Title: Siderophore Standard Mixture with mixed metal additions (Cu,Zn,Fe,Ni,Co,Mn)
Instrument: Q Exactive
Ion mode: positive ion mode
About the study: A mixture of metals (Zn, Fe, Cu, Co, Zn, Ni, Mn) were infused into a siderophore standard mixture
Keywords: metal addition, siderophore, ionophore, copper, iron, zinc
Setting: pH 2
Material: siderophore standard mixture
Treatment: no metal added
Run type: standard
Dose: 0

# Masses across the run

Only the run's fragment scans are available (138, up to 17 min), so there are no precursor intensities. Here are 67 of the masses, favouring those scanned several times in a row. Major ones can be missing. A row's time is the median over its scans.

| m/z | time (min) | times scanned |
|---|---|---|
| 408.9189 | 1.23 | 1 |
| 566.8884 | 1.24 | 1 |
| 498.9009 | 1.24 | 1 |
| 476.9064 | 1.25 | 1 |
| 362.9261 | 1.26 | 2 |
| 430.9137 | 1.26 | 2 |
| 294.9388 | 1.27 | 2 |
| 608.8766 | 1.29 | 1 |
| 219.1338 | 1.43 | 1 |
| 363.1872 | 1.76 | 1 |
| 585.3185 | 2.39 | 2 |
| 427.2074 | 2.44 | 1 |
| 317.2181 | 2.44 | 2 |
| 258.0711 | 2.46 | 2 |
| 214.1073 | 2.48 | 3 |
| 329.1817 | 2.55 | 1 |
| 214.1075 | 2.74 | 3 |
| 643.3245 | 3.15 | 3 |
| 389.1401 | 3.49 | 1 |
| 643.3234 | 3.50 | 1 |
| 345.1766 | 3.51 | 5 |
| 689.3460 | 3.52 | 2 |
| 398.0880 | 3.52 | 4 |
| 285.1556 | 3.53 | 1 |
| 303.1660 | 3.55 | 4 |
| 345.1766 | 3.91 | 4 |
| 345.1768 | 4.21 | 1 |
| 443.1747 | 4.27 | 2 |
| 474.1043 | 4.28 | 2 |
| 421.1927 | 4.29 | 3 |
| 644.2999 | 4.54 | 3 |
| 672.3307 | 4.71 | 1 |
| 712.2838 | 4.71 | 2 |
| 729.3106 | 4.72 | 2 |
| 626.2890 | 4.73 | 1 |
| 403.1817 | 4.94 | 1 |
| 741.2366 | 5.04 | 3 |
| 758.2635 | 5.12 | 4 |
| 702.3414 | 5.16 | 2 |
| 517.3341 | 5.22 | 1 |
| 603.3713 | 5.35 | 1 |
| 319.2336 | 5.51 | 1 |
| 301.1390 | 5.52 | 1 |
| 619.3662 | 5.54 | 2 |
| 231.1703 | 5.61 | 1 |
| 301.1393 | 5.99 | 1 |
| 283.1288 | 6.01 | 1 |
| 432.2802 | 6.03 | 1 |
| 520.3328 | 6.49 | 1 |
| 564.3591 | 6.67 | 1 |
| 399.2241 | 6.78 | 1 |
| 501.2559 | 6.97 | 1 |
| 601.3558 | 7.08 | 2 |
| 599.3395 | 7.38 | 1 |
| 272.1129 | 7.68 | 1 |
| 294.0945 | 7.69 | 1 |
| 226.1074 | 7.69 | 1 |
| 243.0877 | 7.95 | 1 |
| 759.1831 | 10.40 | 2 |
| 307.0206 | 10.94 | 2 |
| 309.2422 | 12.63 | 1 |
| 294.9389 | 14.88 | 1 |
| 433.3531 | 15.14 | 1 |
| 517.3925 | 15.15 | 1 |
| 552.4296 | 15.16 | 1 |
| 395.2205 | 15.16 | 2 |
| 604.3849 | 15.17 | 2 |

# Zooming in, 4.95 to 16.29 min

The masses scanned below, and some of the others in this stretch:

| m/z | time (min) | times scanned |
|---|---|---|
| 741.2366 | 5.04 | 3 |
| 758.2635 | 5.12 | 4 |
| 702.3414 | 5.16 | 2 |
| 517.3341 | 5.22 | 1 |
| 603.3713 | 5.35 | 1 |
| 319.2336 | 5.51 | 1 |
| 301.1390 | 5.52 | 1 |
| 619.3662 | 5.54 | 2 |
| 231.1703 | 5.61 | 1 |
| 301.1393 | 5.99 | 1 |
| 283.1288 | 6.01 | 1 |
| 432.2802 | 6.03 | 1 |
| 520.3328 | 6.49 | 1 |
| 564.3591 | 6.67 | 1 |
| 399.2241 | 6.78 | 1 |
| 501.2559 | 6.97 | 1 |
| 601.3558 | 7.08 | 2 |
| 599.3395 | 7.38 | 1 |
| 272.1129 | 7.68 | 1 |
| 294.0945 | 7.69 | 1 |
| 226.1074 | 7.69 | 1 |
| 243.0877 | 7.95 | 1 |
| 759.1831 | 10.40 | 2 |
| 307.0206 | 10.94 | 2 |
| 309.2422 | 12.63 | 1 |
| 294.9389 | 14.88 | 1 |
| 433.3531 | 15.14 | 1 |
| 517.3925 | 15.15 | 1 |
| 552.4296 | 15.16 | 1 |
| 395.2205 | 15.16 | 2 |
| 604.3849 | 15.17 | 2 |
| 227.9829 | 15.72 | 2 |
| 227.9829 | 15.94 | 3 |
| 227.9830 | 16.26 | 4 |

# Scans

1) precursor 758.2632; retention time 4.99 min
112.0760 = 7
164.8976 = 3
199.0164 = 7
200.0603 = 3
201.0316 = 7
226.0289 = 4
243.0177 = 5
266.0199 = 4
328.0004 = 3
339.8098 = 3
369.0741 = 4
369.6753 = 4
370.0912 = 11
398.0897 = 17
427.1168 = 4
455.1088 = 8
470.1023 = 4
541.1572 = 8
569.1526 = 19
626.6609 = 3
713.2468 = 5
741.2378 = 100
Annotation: Formula candidates: C38H43ClF2N3O9+, score 0.10; C37H43F2N3O10P+, score 0.08. Precursor loses NH3 to 741.2378. By mass alone: 112.0760 C6H10NO+.

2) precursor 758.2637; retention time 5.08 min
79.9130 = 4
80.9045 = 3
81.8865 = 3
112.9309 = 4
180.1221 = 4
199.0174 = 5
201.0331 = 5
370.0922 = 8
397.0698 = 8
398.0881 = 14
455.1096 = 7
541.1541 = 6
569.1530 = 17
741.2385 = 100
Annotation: Formula candidates: C38H45FNO12S+, score 0.11. Precursor loses NH3 to 741.2385.

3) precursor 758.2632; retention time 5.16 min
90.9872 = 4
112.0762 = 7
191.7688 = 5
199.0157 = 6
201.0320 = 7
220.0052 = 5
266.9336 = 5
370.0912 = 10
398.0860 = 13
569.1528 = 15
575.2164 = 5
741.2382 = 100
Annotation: Formula candidates: C35H45NNaO16+, score 0.50. If right, neutral C35H45NO16, [M+Na]+. Assuming C35H45NNaO16+: fragment formulas: 741.2382 C35H42NaO16+, 569.1528 C25H29O15+, 112.0762 C6H10NO+. Precursor loses NH3 to 741.2382.

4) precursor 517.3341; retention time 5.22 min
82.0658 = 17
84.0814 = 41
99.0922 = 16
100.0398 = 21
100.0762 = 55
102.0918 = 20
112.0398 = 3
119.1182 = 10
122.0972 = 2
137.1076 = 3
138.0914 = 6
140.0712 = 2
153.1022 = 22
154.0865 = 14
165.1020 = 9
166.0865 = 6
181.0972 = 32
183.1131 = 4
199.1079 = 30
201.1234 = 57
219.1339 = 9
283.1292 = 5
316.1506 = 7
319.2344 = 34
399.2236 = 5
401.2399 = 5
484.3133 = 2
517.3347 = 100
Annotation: [M+H]+ of C23H44N6O7; a weak lead is abloxime / IC202C, NCCCCCN(O)C(=O)CCC(=O)NCCCCCN(O)C(=O)CCC(=O)NCCCCC=NO or something close to it.
Annotated peaks: 82.0658 = C5H8N+; 84.0814 = C5H10N+; 99.0922 = C5H11N2+; 100.0398 = C4H6NO2+; 100.0762 = C5H10NO+; 102.0918 = C5H12NO+; 112.0398 = C5H6NO2+; 119.1182 = C5H15N2O+; 137.1076 = C8H13N2+; 138.0914 = C8H12NO+; 153.1022 = C8H13N2O+; 154.0865 = C8H12NO2+; 165.1020 = C9H13N2O+; 166.0865 = C9H12NO2+; 181.0972 = C9H13N2O2+; 183.1131 = C9H15N2O2+; 199.1079 = C9H15N2O3+; 201.1234 = C9H17N2O3+; 219.1339 = C9H19N2O4+; 283.1292 = C13H19N2O5+; 316.1506 = C13H22N3O6+; 319.2344 = C14H31N4O4+; 399.2236 = C18H31N4O6+; 401.2399 = C18H33N4O6+; 517.3347 = C23H45N6O7+ (precursor)
Candidates for C23H44N6O7 [M+H]+, with the chance of each: abloxime / IC202C, NCCCCCN(O)C(=O)CCC(=O)NCCCCCN(O)C(=O)CCC(=O)NCCCCC=NO, p=21%; not listed, p=79%

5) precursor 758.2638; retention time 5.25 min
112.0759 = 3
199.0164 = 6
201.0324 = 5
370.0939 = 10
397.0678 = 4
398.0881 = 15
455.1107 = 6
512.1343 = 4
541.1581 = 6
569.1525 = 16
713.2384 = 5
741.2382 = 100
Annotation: Precursor loses NH3 to 741.2382.

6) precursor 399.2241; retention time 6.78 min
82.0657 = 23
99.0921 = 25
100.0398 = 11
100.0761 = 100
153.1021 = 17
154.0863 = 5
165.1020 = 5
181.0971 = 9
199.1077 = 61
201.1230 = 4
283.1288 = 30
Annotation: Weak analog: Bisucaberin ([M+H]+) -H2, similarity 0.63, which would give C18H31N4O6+. Formula candidates: C18H31N4O6+, score 0.50. By mass alone: 154.0863 C8H12NO2+, 153.1021 C8H13N2O+, 100.0761 C5H10NO+, 100.0398 C4H6NO2+, 99.0921 C5H11N2+, 82.0657 C5H8N+.

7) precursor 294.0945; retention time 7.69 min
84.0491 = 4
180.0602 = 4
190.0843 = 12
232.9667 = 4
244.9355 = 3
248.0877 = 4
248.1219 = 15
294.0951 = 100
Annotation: Composition C12H17NNaO6+; not identified further. Another ion of the same compound would help confirm this.

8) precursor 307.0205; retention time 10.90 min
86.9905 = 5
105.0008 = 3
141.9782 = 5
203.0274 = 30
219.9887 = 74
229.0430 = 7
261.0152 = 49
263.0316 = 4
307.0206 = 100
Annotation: Tentatively O=C(O)C1CSC(c2csc(-c3ccccc3O)n2)=N1 (C13H10N2O3S2, [M+H]+). Class: Carboxylic acids and derivatives.
Annotated peaks: 86.9905 = C3H3OS+; 141.9782 = C5H4NS2+; 203.0274 = C10H7N2OS+; 219.9887 = C10H6NOS2+ (C3H5NO2 lost); 229.0430 = C12H9N2OS+ (CH2O2S lost); 261.0152 = C12H9N2OS2+ (CH2O2 lost); 263.0316 = C12H11N2OS2+ (CO2 lost); 307.0206 = C13H11N2O3S2+ (precursor)
Candidates for C13H10N2O3S2 [M+H]+, with the chance of each: O=C(O)C1CSC(c2csc(-c3ccccc3O)n2)=N1, p=55%; C=COc1ccc2nc(C3=NC(C(=O)O)CS3)sc2c1, p=6%; O=C(O)C1CSC(C=Cc2nc3ccc(O)cc3s2)=N1, p=3%; not listed, p=36%

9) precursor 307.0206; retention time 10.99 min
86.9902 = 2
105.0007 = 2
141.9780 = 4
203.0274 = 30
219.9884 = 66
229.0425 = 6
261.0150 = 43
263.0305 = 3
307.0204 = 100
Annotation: Tentatively O=C(O)C1CSC(c2csc(-c3ccccc3O)n2)=N1 (C13H10N2O3S2, [M+H]+).
Annotated peaks: 141.9780 = C5H4NS2+; 203.0274 = C10H7N2OS+; 219.9884 = C10H6NOS2+ (C3H5NO2 lost); 229.0425 = C12H9N2OS+ (CH2O2S lost); 261.0150 = C12H9N2OS2+ (CH2O2 lost); 263.0305 = C12H11N2OS2+ (CO2 lost); 307.0204 = C13H11N2O3S2+ (precursor)
Candidates for C13H10N2O3S2 [M+H]+, with the chance of each: O=C(O)C1CSC(c2csc(-c3ccccc3O)n2)=N1, p=55%; C=COc1ccc2nc(C3=NC(C(=O)O)CS3)sc2c1, p=6%; O=C(O)C1CSC(C=Cc2nc3ccc(O)cc3s2)=N1, p=3%; not listed, p=36%

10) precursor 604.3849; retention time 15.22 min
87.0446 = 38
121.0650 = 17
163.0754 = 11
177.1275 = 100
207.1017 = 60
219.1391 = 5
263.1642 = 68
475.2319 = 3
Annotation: Tentatively Cc1cc(CCC(=O)OCCOCCOCCOC(=O)CCc2cc(C)c(O)c(C(C)(C)C)c2)cc(C(C)(C)C)c1O (C34H50O8, [M+NH4]+).
Annotated peaks: 87.0446 = C4H7O2+; 121.0650 = C8H9O+; 163.0754 = C10H11O2+; 177.1275 = C12H17O+; 207.1017 = C12H15O3+; 219.1391 = C14H19O2+; 263.1642 = C16H23O3+
Candidates for C34H50O8 [M+NH4]+, with the chance of each: Cc1cc(CCC(=O)OCCOCCOCCOC(=O)CCc2cc(C)c(O)c(C(C)(C)C)c2)cc(C(C)(C)C)c1O, p=67%; not listed, p=33%

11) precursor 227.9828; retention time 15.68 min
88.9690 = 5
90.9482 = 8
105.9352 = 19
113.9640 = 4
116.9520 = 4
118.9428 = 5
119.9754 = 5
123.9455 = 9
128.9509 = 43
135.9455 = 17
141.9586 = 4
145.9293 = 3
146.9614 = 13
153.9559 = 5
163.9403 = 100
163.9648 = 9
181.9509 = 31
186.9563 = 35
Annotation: Likely inorganic or metal-containing ion.

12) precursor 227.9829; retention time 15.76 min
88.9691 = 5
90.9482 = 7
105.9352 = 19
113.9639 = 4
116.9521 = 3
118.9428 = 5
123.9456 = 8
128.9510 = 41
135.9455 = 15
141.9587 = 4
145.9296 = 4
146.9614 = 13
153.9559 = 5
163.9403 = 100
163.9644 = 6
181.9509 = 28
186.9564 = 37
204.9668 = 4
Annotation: Likely inorganic or metal-containing ion.

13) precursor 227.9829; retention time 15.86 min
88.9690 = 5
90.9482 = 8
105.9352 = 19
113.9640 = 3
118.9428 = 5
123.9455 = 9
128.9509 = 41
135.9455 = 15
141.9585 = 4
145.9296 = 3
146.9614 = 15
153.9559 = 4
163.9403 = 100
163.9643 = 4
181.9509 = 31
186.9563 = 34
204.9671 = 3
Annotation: Likely inorganic or metal-containing ion.

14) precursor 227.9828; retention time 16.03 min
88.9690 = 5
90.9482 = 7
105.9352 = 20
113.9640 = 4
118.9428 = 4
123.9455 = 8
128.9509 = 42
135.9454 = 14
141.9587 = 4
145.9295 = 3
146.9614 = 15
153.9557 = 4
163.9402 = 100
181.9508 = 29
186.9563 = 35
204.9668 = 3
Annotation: Likely inorganic or metal-containing ion.

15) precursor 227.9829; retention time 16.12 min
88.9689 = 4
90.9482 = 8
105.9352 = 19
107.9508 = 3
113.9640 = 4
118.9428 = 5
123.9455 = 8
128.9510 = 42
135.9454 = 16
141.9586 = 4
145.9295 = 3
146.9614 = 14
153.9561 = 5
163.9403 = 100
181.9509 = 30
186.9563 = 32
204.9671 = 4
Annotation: Likely inorganic or metal-containing ion.

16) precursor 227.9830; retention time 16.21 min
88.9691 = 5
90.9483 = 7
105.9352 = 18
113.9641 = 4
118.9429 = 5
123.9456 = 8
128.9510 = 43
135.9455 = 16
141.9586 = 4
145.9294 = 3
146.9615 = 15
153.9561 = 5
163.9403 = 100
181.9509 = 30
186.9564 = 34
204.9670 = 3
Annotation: Likely inorganic or metal-containing ion.

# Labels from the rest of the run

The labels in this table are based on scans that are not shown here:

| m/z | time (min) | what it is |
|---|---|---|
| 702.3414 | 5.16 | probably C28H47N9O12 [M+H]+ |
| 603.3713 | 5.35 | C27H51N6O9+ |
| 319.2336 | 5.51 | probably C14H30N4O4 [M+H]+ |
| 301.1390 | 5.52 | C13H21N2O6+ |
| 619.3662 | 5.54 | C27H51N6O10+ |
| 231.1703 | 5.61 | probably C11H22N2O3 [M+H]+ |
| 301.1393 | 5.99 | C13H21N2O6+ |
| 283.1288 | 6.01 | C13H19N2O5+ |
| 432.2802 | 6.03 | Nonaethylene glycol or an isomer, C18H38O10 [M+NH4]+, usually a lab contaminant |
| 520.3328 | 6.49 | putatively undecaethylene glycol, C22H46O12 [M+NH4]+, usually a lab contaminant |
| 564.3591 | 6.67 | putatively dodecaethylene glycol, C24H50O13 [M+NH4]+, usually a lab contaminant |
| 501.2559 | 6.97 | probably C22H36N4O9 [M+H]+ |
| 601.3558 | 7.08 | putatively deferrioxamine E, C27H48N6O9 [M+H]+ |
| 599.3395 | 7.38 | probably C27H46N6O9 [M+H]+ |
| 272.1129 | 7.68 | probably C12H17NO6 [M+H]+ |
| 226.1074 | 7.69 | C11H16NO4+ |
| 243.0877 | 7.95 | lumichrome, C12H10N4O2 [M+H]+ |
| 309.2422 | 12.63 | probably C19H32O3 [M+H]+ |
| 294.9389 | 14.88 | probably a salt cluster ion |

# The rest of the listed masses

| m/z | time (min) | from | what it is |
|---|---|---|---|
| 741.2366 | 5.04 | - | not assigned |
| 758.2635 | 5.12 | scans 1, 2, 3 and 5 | not assigned |
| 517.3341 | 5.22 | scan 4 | tentatively abloxime / IC202C or an isomer, C23H44N6O7 [M+H]+ |
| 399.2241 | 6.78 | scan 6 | not assigned |
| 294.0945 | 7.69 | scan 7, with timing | probably [M+Na]+ of the molecule that gives 272.1129 (C12H17NO6) |
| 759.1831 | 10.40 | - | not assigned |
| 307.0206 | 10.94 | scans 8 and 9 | tentatively O=C(O)C1CSC(c2csc(-c3ccccc3O)n2)=N1, C13H10N2O3S2 [M+H]+ |
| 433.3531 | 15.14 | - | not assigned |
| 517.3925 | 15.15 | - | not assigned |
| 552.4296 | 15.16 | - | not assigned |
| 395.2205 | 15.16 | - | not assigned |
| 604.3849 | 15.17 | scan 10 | tentatively Cc1cc(CCC(=O)OCCOCCOCCOC(=O)CCc2cc(C)c(O)c(C(C)(C)C)c2)cc(C(C)(C)C)c1O, C34H50O8 [M+NH4]+, usually a lab contaminant |
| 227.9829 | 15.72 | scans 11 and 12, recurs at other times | probably an inorganic or metal-containing ion (perhaps background, or a peak's tail) |
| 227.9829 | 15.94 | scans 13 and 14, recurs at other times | probably an inorganic or metal-containing ion (perhaps background, or a peak's tail) |
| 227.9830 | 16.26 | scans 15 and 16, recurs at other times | probably an inorganic or metal-containing ion (perhaps background, or a peak's tail) |

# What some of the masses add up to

- At 7.68 min, 2 masses probably come from one molecule, C12H17NO6: 272.1129 [M+H]+ and 294.0945 [M+Na]+.